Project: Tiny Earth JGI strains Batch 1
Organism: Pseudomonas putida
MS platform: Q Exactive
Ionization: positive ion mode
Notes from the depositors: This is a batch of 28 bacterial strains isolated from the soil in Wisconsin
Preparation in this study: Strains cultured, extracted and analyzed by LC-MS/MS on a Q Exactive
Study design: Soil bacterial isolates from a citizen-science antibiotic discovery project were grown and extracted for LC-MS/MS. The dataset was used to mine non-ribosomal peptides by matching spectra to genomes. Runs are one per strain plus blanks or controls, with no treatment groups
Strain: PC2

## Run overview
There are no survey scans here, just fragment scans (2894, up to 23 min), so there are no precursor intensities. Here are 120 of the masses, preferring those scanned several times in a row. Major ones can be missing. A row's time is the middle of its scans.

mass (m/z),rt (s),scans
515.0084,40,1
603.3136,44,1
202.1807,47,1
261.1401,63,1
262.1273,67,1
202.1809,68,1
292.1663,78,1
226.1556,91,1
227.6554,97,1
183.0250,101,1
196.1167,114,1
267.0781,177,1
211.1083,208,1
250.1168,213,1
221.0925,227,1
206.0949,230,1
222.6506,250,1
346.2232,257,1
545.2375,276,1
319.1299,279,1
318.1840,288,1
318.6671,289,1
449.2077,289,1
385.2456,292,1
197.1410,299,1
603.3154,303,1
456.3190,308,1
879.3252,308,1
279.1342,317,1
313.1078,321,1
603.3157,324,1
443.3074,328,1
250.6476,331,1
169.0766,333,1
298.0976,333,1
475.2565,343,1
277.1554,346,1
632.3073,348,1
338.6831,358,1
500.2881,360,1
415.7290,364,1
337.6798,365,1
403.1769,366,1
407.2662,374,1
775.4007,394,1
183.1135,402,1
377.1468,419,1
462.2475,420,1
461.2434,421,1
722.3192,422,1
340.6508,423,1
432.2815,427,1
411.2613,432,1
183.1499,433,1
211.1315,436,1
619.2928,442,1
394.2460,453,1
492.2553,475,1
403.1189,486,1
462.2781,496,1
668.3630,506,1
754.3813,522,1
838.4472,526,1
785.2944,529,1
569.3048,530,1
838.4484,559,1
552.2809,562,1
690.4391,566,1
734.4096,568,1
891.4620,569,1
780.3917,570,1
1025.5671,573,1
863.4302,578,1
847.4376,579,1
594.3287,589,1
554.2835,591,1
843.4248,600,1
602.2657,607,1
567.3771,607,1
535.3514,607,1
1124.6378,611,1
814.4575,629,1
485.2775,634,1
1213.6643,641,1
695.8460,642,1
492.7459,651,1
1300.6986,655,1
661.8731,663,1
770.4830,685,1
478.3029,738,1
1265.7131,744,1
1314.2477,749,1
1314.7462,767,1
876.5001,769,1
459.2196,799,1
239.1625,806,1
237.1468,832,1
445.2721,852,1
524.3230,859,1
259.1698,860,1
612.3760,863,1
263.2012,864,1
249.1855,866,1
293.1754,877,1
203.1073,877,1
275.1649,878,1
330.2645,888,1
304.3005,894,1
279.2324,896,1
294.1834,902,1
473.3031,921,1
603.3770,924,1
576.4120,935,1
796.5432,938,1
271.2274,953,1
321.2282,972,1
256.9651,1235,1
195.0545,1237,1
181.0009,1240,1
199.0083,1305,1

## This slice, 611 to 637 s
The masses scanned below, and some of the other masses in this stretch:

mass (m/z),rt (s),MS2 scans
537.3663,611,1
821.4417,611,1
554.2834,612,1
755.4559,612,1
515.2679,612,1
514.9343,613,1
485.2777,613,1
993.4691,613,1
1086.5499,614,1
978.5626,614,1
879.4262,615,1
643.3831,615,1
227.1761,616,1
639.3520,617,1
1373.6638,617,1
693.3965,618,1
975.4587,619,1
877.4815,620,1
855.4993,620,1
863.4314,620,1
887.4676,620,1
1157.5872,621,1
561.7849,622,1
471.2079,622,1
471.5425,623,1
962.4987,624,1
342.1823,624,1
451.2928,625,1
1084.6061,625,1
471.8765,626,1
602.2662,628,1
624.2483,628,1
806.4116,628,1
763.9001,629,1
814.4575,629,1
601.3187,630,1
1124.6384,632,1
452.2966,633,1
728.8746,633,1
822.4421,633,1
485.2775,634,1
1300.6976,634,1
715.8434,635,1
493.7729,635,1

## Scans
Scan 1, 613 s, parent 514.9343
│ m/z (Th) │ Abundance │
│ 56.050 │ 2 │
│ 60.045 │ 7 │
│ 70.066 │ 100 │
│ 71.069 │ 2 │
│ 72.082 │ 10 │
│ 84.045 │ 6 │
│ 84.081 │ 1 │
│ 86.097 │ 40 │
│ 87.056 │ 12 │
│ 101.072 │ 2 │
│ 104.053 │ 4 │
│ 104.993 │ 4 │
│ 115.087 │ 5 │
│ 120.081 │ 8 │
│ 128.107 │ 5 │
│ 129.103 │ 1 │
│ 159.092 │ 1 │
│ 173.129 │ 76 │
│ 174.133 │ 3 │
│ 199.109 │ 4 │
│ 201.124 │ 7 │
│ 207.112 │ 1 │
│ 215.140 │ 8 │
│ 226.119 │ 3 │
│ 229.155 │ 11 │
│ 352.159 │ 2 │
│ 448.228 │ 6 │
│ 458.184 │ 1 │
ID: By mass alone: 173.129 C8H17N2O2+, 120.081 C8H10N+, 115.087 C5H11N2O+, 87.056 C3H7N2O+, 86.097 C5H12N+, 84.045 C4H6NO+.

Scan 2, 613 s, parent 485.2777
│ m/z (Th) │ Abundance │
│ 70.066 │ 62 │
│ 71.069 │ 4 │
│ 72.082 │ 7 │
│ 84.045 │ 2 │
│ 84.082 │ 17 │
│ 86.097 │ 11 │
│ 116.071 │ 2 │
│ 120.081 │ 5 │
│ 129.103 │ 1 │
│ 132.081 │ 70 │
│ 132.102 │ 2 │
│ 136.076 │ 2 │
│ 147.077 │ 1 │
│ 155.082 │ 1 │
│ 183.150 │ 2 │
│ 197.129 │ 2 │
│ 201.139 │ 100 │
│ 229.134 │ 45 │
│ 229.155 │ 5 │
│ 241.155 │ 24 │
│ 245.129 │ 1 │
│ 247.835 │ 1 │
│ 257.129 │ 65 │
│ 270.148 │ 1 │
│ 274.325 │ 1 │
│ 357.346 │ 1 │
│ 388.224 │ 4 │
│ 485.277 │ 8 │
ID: Ion C26H37N4O5+, likely [M+H]+ of C26H36N4O5; structure open. Estimated probability 0.85. Class: Carboxylic acids and derivatives.
Annotated peaks: 485.277 C26H37N4O5+ precursor | 257.129 C15H17N2O2+ | 241.155 C12H21N2O3+ | 229.155 C11H21N2O3+ | 229.134 C14H17N2O+ | 201.139 C13H17N2+ | 132.081 C9H10N+ | 120.081 C8H10N+ | 86.097 C5H12N+ | 84.082 C5H10N+ | 72.082 C4H10N+ | 70.066 C4H8N+

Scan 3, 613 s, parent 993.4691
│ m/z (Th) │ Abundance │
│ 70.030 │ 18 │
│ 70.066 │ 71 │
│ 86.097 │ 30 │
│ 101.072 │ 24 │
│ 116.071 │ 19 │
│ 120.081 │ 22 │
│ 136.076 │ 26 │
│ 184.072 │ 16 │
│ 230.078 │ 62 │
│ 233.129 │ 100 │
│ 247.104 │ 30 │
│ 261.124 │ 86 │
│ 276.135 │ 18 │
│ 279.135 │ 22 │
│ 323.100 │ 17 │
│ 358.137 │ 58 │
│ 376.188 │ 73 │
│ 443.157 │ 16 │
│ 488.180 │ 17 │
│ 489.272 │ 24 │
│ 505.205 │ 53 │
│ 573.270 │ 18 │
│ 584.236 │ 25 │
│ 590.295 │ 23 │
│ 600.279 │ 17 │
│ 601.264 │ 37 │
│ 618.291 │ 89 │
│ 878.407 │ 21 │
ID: Ion C47H65N10O14+, likely [M+H]+ of C47H64N10O14; structure open. Estimated probability 0.73.
Annotated peaks: 878.407 C42H56N9O12+ | 376.188 C19H26N3O5+ | 323.100 C13H15N4O6+ | 279.135 C14H19N2O4+ | 276.135 C14H18N3O3+ | 261.124 C14H17N2O3+ | 247.104 C8H15N4O5+ | 233.129 C13H17N2O2+ | 230.078 C8H12N3O5+ | 136.076 C8H10NO+ | 120.081 C8H10N+ | 116.071 C5H10NO2+ | 101.072 C4H9N2O+ | 86.097 C5H12N+ | 70.066 C4H8N+ | 70.030 C3H4NO+

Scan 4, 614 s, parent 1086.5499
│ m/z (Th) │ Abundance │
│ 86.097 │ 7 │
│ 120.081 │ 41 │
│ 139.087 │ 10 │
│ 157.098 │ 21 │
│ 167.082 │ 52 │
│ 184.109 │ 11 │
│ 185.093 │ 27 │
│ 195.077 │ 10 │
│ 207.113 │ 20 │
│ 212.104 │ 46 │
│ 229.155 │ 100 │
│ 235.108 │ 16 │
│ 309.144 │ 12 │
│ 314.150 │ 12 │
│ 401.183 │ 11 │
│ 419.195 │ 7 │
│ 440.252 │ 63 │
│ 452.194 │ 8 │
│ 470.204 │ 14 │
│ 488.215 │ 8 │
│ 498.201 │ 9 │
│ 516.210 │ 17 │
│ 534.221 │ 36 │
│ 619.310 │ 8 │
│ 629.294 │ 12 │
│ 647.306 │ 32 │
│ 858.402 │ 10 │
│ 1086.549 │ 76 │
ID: Ion formula probably C50H76N11O16+. Estimated probability 0.61.
Annotated peaks: 1086.549 C50H76N11O16+ precursor | 858.402 C39H56N9O13+ | 314.150 C15H18N6O2+• | 309.144 C11H17N8O3+ | 235.108 C12H15N2O3+ | 229.155 C11H21N2O3+ | 212.104 C9H14N3O3+ | 207.113 C11H15N2O2+ | 195.077 C9H11N2O3+ | 185.093 C8H13N2O3+ | 184.109 C8H14N3O2+ | 167.082 C8H11N2O2+ | 157.098 C7H13N2O2+ | 139.087 C7H11N2O+ | 120.081 C8H10N+ | 86.097 C5H12N+

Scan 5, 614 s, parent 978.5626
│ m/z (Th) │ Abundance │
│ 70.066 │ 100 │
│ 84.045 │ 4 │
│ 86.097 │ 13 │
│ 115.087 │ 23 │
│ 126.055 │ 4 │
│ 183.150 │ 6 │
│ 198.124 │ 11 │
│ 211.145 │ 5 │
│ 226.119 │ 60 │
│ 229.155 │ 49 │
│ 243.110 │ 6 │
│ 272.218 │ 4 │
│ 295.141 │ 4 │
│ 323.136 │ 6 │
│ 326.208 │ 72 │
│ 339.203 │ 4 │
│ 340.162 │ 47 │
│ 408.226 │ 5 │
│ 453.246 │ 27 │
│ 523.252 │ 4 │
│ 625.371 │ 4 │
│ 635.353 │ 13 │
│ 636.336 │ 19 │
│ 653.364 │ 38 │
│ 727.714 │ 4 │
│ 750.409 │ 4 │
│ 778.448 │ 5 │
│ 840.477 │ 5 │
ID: Ion C45H76N11O13+, likely [M+H]+ of C45H75N11O13; structure open. Estimated probability 0.73.
Annotated peaks: 778.448 C36H60N9O10+ | 326.208 C16H28N3O4+ | 243.110 C9H15N4O4+ | 229.155 C11H21N2O3+ | 226.119 C10H16N3O3+ | 211.145 C11H19N2O2+ | 198.124 C9H16N3O2+ | 183.150 C10H19N2O+ | 126.055 C6H8NO2+ | 115.087 C5H11N2O+ | 86.097 C5H12N+ | 70.066 C4H8N+

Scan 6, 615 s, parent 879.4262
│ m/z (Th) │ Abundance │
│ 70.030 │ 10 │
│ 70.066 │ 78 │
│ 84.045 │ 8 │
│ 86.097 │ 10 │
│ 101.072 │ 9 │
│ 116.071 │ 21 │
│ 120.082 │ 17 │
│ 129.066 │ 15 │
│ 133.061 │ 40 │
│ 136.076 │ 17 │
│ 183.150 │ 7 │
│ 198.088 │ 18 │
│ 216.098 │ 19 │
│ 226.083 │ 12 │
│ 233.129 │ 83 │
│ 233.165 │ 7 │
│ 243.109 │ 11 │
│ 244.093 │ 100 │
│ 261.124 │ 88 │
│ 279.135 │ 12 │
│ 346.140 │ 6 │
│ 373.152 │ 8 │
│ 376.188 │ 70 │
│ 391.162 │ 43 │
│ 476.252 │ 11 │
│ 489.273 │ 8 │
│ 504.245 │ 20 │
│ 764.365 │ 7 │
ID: Ion C43H59N8O12+, likely [M+H]+ of C43H58N8O12; structure open. Estimated probability 0.98.
Annotated peaks: 376.188 C19H26N3O5+ | 279.135 C14H19N2O4+ | 261.124 C14H17N2O3+ | 244.093 C9H14N3O5+ | 243.109 C9H15N4O4+ | 233.165 C14H21N2O+ | 233.129 C13H17N2O2+ | 226.083 C9H12N3O4+ | 216.098 C8H14N3O4+ | 198.088 C8H12N3O3+ | 183.150 C10H19N2O+ | 136.076 C8H10NO+ | 133.061 C4H9N2O3+ | 129.066 C5H9N2O2+ | 120.082 C8H10N+ | 116.071 C5H10NO2+ | 101.072 C4H9N2O+ | 86.097 C5H12N+ | 84.045 C4H6NO+ | 70.066 C4H8N+ | 70.030 C3H4NO+

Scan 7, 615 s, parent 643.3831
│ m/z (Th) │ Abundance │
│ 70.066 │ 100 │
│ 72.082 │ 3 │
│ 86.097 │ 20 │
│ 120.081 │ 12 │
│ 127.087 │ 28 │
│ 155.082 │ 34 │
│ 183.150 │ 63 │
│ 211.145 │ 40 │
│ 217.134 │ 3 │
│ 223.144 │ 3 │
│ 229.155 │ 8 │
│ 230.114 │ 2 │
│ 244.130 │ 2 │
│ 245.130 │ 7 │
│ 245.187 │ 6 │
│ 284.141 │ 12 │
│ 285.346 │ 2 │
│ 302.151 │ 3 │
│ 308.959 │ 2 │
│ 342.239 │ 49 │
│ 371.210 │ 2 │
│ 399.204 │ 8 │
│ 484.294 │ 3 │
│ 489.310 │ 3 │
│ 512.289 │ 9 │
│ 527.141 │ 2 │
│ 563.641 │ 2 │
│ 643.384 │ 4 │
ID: Ion C33H51N6O7+, likely [M+H]+ of C33H50N6O7; structure open. Estimated probability 0.97. Class: Polypeptides.
Possible structures for C33H50N6O7 [M+H]+ (probability): CCC(C)C(NC(=O)C(NC(=O)C1CCCN1C(=O)C(Cc1ccccc1)NC(=O)C1CCCN1C(=O)CN)C(C)CC)C(=O)O (20%) | CCC(C)C(NC(=O)C1CCCN1C(=O)C(Cc1ccccc1)NC(=O)C1CCCN1C(=O)CN)C(=O)NC(CC(C)C)C(=O)O (8%) | none of these (72%)
Annotated peaks: 643.384 C33H51N6O7+ precursor | 512.289 C27H38N5O5+ | 399.204 C21H27N4O4+ | 342.239 C17H32N3O4+ | 284.141 C16H18N3O2+ | 245.187 C12H25N2O3+ | 245.130 C14H17N2O2+ | 229.155 C11H21N2O3+ | 211.145 C11H19N2O2+ | 183.150 C10H19N2O+ | 155.082 C7H11N2O2+ | 127.087 C6H11N2O+ | 120.081 C8H10N+ | 86.097 C5H12N+ | 70.066 C4H8N+

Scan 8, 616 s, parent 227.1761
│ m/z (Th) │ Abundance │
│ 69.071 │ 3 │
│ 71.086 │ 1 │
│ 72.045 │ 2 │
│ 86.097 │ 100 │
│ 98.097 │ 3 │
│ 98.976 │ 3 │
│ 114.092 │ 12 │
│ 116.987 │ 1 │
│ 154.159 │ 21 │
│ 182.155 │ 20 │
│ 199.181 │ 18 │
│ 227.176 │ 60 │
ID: Ion formula C12H23N2O2+; adduct and structure open. Estimated probability 1.00. Class: Carboxylic acids and derivatives.
Annotated peaks: 227.176 C12H23N2O2+ precursor | 199.181 C11H23N2O+ | 182.155 C11H20NO+ | 154.159 C10H20N+ | 114.092 C6H12NO+ | 86.097 C5H12N+

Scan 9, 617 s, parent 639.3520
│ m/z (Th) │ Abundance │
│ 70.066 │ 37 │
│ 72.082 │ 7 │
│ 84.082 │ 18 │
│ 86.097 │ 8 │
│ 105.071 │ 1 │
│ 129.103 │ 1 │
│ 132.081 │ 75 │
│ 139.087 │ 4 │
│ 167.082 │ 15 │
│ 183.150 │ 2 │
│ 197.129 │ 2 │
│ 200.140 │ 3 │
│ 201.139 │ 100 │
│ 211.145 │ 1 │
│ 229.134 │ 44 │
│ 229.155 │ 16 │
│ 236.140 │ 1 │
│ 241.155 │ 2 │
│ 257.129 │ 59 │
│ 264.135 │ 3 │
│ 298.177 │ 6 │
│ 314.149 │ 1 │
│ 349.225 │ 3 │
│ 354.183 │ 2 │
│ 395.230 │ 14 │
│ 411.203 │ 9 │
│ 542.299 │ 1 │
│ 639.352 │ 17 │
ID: Ion C33H47N6O7+, likely [M+H]+ of C33H46N6O7; structure open. Estimated probability 0.97.
Annotated peaks: 639.352 C33H47N6O7+ precursor | 411.203 C22H27N4O4+ | 395.230 C19H31N4O5+ | 298.177 C14H24N3O4+ | 257.129 C15H17N2O2+ | 229.155 C11H21N2O3+ | 229.134 C14H17N2O+ | 201.139 C13H17N2+ | 167.082 C8H11N2O2+ | 132.081 C9H10N+ | 86.097 C5H12N+ | 84.082 C5H10N+ | 72.082 C4H10N+ | 70.066 C4H8N+

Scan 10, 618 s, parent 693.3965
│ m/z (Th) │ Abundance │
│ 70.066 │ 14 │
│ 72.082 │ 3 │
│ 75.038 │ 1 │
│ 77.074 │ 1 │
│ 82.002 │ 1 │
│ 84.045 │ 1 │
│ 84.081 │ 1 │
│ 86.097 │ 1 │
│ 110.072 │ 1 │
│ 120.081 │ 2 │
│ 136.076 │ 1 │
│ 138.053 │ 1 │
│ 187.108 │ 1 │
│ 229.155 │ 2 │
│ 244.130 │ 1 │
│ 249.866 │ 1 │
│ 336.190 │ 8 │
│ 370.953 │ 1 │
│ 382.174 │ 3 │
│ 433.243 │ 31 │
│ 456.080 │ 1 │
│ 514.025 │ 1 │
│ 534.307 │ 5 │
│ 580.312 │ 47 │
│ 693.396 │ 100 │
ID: Ion C35H54N6NaO7+, likely [M+Na]+ of C35H54N6O7; structure open. Estimated probability 0.96. Class: Polypeptides.
Possible structures for C35H54N6O7 [M+Na]+ (probability): CC(C)CC(NC(=O)C(Cc1ccccc1)NC(=O)C1CCCN1C(=O)C1CCCN1C(=O)C(NC(=O)C(N)C(C)C)C(C)C)C(=O)O (45%) | CCC(C)C(NC(=O)C(Cc1ccccc1)NC(=O)C1CCCN1C(=O)C1CCCN1C(=O)C(NC(=O)C(N)C(C)C)C(C)C)C(=O)O (in silico) (5%) | none of these (50%)
Annotated peaks: 693.396 C35H54N6NaO7+ precursor | 580.312 C29H43N5NaO6+ | 534.307 C28H41N5NaO4+ | 72.082 C4H10N+ | 70.066 C4H8N+

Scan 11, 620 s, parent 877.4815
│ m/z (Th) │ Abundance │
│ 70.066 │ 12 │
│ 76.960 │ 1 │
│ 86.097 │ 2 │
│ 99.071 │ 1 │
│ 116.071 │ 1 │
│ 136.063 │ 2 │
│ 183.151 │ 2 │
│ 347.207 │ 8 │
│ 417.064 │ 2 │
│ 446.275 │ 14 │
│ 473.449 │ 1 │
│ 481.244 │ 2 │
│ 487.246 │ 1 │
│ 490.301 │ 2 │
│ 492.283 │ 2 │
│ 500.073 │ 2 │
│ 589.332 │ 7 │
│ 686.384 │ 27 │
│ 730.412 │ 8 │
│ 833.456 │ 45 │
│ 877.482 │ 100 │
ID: Ion C43H66N8NaO10+, likely [M+Na]+ of C43H66N8O10; structure open. Estimated probability 0.90. Class: Polypeptides.
Possible structures for C43H66N8O10 [M+Na]+ (probability): CC(C)C(NC(=O)C(NC(=O)C1CCCN1C(=O)C(N)C(C)O)C(C)C)C(=O)NC(C(=O)N1CCCC1C(=O)N1CCCC1C(=O)NC(Cc1ccccc1)C(=O)O)C(C)C (48%) | none of these (52%)
Annotated peaks: 877.482 C43H66N8NaO10+ precursor | 833.456 C41H62N8NaO9+ | 730.412 C34H57N7NaO9+ | 347.207 C16H28N4NaO3+ | 86.097 C5H12N+ | 70.066 C4H8N+

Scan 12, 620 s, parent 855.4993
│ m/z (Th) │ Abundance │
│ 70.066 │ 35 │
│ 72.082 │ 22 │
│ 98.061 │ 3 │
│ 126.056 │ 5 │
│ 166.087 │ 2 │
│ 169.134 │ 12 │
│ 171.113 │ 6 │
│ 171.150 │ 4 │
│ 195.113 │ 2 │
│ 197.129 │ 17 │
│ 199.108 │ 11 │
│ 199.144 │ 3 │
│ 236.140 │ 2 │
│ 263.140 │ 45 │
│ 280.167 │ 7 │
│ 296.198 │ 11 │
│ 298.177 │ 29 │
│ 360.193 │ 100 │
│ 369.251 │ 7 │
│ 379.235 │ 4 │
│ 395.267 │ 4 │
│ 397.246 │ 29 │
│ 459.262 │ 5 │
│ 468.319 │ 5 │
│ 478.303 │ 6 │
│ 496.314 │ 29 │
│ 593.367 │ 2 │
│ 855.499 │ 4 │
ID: Comes out with scan 11, and together they fit one molecule, C43H66N8O10, as [M+Na]+ there and [M+H]+ here. [M+H]+ of C43H66N8O10; a weak lead is CC(C)C(NC(=O)C(NC(=O)C1CCCN1C(=O)C(N)C(C)O)C(C)C)C(=O)NC(C(=O)N1CCCC1C(=O)N1CCCC1C(=O)NC(Cc1ccccc1)C(=O)O)C(C)C or something close to it. Estimated probability 0.51. Class: Polypeptides.
Annotated peaks: 855.499 C43H67N8O10+ precursor | 360.193 C19H26N3O4+ | 298.177 C14H24N3O4+ | 296.198 C15H26N3O3+ | 280.167 C14H22N3O3+ | 263.140 C14H19N2O3+ | 199.108 C9H15N2O3+ | 197.129 C10H17N2O2+ | 171.113 C8H15N2O2+ | 169.134 C9H17N2O+ | 126.056 C6H8NO2+ | 72.082 C4H10N+ | 70.066 C4H8N+

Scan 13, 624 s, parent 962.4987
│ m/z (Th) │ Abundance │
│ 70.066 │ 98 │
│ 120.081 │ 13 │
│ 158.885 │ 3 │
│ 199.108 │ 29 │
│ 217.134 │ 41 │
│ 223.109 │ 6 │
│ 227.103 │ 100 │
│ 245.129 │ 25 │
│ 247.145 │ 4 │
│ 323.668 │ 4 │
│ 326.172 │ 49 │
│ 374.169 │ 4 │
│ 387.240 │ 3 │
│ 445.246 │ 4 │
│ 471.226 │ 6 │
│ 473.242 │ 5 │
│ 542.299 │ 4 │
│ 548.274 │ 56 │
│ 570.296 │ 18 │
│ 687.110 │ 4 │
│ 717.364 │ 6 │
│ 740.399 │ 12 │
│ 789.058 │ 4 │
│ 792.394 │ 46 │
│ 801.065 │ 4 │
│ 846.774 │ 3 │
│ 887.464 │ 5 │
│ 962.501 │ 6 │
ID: Ion C48H68N9O12+, likely [M+H]+ of C48H67N9O12; structure open. Estimated probability 0.92. Class: Carboxylic acids and derivatives.
Annotated peaks: 962.501 C48H68N9O12+ precursor | 740.399 C37H54N7O9+ | 326.172 C15H24N3O5+ | 247.145 C14H19N2O2+ | 245.129 C14H17N2O2+ | 227.103 C10H15N2O4+ | 223.109 C11H15N2O3+ | 217.134 C13H17N2O+ | 199.108 C9H15N2O3+ | 120.081 C8H10N+ | 70.066 C4H8N+

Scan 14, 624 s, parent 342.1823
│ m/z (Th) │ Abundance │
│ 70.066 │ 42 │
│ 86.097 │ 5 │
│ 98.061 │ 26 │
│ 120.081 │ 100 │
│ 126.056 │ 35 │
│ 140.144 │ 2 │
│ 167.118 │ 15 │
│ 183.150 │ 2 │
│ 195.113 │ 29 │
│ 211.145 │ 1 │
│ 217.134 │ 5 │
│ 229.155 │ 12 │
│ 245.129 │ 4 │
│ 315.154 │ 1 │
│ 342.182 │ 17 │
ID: Ion C19H24N3O3+, likely [M+H]+ of C19H23N3O3; structure open. Estimated probability 0.94.
Possible structures for C19H23N3O3 [M+H]+ (probability): O=C1NC(Cc2ccccc2)C(=O)N2CCCC2C(=O)N2CCCC12 (in silico) (14%) | O=C1C2CCCN2C(=O)C2CCCN2C(=O)CN1Cc1ccccc1 (3%) | O=C1OC(C2CCCN2C(=O)C2CCCN2)=NC1Cc1ccccc1 (in silico) (3%) | none of these (80%)
Annotated peaks: 342.182 C19H24N3O3+ precursor | 217.134 C13H17N2O+ | 195.113 C10H15N2O2+ | 167.118 C9H15N2O+ | 126.056 C6H8NO2+ | 120.081 C8H10N+ | 98.061 C5H8NO+ | 86.097 C5H12N+ | 70.066 C4H8N+

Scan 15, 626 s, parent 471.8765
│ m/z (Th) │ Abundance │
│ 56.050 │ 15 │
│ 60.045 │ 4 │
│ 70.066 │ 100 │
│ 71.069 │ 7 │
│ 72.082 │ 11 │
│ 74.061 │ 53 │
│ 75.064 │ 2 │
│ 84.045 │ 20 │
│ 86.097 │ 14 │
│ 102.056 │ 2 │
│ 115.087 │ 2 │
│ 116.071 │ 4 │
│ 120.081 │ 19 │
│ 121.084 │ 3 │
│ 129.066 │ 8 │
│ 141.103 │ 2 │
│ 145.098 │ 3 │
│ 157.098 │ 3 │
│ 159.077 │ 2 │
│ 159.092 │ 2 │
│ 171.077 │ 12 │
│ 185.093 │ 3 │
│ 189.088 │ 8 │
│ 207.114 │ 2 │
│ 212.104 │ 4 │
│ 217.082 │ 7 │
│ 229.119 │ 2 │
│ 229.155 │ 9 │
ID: By mass alone: 171.077 C7H11N2O3+, 129.066 C5H9N2O2+, 120.081 C8H10N+, 86.097 C5H12N+, 84.045 C4H6NO+.

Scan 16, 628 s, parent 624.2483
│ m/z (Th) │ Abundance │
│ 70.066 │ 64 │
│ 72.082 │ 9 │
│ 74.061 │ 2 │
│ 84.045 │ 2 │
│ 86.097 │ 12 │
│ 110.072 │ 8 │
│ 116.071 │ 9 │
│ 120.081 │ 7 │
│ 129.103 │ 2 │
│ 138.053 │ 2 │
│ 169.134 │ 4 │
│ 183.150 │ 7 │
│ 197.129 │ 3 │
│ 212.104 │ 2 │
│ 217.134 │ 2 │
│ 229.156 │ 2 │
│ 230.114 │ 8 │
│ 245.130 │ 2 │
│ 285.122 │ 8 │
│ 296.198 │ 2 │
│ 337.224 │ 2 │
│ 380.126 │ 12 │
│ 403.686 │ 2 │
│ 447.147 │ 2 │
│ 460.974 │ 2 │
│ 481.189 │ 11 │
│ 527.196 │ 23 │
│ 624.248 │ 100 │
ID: Ion C29H39N5NaO7S+, likely [M+Na]+ of C29H39N5O7S; structure open. Estimated probability 0.96.
Possible structures for C29H39N5O7S [M+Na]+ (probability): CSCCC(NC(=O)C1CCC(=O)N1)C(=O)N1CCCC1C(=O)NC(Cc1ccccc1)C(=O)N1CCCC1C(=O)O (in silico) (16%) | none of these (84%)
Annotated peaks: 624.248 C29H39N5NaO7S+ precursor | 527.196 C24H32N4NaO6S+ | 481.189 C23H30N4NaO4S+ | 285.122 C14H18N2NaO3+ | 230.114 C9H16N3O4+ | 197.129 C10H17N2O2+ | 183.150 C10H19N2O+ | 169.134 C9H17N2O+ | 120.081 C8H10N+ | 116.071 C5H10NO2+ | 110.072 C5H8N3+ | 86.097 C5H12N+ | 72.082 C4H10N+ | 70.066 C4H8N+

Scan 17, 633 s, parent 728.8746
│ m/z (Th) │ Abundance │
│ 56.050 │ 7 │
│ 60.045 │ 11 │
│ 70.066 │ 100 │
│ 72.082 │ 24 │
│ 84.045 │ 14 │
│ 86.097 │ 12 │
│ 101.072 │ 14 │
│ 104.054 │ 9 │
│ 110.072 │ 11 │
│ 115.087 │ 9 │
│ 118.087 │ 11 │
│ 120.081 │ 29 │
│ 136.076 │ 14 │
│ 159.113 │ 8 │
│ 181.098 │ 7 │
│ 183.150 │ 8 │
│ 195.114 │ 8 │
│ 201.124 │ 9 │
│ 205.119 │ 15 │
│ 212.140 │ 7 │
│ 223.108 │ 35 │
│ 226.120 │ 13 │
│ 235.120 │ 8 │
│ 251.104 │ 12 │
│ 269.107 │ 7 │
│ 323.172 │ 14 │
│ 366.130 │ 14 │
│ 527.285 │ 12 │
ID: By mass alone: 159.113 C7H15N2O2+, 136.076 C8H10NO+, 120.081 C8H10N+, 118.087 C5H12NO2+, 115.087 C5H11N2O+, 110.072 C5H8N3+, 101.072 C4H9N2O+, 86.097 C5H12N+, 84.045 C4H6NO+.

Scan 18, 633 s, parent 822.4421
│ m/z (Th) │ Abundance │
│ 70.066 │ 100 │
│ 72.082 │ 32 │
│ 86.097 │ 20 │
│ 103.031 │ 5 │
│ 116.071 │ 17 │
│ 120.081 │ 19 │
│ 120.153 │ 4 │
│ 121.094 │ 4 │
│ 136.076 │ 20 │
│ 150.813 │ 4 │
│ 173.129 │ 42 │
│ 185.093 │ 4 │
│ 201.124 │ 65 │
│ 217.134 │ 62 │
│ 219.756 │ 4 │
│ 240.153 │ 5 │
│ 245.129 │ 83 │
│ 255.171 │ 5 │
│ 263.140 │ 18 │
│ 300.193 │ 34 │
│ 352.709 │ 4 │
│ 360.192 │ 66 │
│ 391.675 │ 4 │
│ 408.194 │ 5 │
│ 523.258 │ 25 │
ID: Ion C42H60N7O10+, likely [M+H]+ of C42H59N7O10; structure open. Estimated probability 0.98. Class: Carboxylic acids and derivatives.
Possible structures for C42H59N7O10 [M+H]+ (probability): CC(C)CC(NC(=O)C(N)CO)C(=O)NC(C(=O)NC(Cc1ccc(O)cc1)C(=O)N1CCCC1C(=O)NC(Cc1ccccc1)C(=O)N1CCCC1C(=O)O)C(C)C (in silico) (7%) | CCC(C)C(NC(=O)C(N)CO)C(=O)NC(C(=O)NC(Cc1ccc(O)cc1)C(=O)N1CCCC1C(=O)NC(Cc1ccccc1)C(=O)N1CCCC1C(=O)O)C(C)C (in silico) (3%) | none of these (90%)
Annotated peaks: 523.258 C28H35N4O6+ | 300.193 C14H26N3O4+ | 263.140 C14H19N2O3+ | 255.171 C13H23N2O3+ | 245.129 C14H17N2O2+ | 217.134 C13H17N2O+ | 201.124 C9H17N2O3+ | 185.093 C8H13N2O3+ | 173.129 C8H17N2O2+ | 136.076 C8H10NO+ | 120.081 C8H10N+ | 116.071 C5H10NO2+ | 86.097 C5H12N+ | 72.082 C4H10N+ | 70.066 C4H8N+

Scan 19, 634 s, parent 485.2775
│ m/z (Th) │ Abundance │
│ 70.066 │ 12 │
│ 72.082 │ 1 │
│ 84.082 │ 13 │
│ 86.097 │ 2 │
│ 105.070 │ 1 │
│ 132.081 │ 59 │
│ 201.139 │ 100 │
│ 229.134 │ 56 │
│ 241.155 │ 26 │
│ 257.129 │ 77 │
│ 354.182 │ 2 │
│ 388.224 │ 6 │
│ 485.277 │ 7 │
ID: Ion C26H37N4O5+, likely [M+H]+ of C26H36N4O5; structure open. Estimated probability 0.94.
Annotated peaks: 485.277 C26H37N4O5+ precursor | 388.224 C21H30N3O4+ | 257.129 C15H17N2O2+ | 241.155 C12H21N2O3+ | 229.134 C14H17N2O+ | 201.139 C13H17N2+ | 132.081 C9H10N+ | 84.082 C5H10N+ | 70.066 C4H8N+

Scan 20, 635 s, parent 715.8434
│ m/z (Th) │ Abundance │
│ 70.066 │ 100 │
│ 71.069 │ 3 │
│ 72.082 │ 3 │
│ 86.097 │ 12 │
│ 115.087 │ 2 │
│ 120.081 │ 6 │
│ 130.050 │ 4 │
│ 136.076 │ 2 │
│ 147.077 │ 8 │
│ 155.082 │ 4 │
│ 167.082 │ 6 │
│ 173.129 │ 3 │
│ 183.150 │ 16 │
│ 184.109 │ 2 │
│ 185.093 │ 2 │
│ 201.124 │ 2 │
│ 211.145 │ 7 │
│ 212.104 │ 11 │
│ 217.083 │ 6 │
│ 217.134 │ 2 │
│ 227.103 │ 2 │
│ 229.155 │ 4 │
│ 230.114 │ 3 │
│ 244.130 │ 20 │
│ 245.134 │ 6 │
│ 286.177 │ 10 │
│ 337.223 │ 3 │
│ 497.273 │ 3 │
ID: By mass alone: 167.082 C8H11N2O2+, 147.077 C5H11N2O3+, 120.081 C8H10N+, 86.097 C5H12N+.

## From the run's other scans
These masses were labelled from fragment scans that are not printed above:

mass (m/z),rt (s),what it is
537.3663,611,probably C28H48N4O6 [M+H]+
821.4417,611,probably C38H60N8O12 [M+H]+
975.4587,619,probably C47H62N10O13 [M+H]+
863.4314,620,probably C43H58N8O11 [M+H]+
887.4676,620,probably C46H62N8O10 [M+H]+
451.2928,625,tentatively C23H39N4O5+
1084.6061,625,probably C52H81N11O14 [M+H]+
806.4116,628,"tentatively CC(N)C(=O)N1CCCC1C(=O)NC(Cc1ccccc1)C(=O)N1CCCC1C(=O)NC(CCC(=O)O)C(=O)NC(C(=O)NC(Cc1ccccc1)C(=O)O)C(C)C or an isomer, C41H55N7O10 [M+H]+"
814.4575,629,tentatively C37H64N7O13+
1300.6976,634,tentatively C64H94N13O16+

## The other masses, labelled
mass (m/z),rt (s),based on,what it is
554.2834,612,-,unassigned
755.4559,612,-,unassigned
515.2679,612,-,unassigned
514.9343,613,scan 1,unassigned
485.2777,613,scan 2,probably C26H36N4O5 [M+H]+
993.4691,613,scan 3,probably C47H64N10O14 [M+H]+
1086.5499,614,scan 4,tentatively C50H76N11O16+
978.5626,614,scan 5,probably C45H75N11O13 [M+H]+
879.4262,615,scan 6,probably C43H58N8O12 [M+H]+
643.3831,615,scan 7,probably C33H50N6O7 [M+H]+
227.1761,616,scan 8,C12H23N2O2+
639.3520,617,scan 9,probably C33H46N6O7 [M+H]+
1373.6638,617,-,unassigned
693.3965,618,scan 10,probably C35H54N6O7 [M+Na]+
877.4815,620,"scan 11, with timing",probably [M+Na]+ of the molecule that gives 855.4993 (C43H66N8O10)
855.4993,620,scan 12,"tentatively CC(C)C(NC(=O)C(NC(=O)C1CCCN1C(=O)C(N)C(C)O)C(C)C)C(=O)NC(C(=O)N1CCCC1C(=O)N1CCCC1C(=O)NC(Cc1ccccc1)C(=O)O)C(C)C or an isomer, C43H66N8O10 [M+H]+"
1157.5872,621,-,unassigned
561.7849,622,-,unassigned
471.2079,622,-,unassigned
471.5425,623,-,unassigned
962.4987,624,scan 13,probably C48H67N9O12 [M+H]+
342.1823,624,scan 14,probably C19H23N3O3 [M+H]+
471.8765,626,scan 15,unassigned
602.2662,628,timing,probably [M+H]+ of the molecule that gives 624.2483 (C29H39N5O7S)
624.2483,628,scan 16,probably C29H39N5O7S [M+Na]+
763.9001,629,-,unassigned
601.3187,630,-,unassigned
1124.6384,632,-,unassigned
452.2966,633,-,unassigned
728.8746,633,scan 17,unassigned
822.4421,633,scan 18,probably C42H59N7O10 [M+H]+
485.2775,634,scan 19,probably C26H36N4O5 [M+H]+
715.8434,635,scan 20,unassigned
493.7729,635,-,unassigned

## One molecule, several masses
- At 620 s, 2 masses probably come from one molecule, tentatively CC(C)C(NC(=O)C(NC(=O)C1CCCN1C(=O)C(N)C(C)O)C(C)C)C(=O)NC(C(=O)N1CCCC1C(=O)N1CCCC1C(=O)NC(Cc1ccccc1)C(=O)O)C(C)C or an isomer (C43H66N8O10): 855.4993 [M+H]+ and 877.4815 [M+Na]+.
- At 628 s, 2 masses probably come from one molecule, C29H39N5O7S: 624.2483 [M+Na]+ and 602.2662 [M+H]+.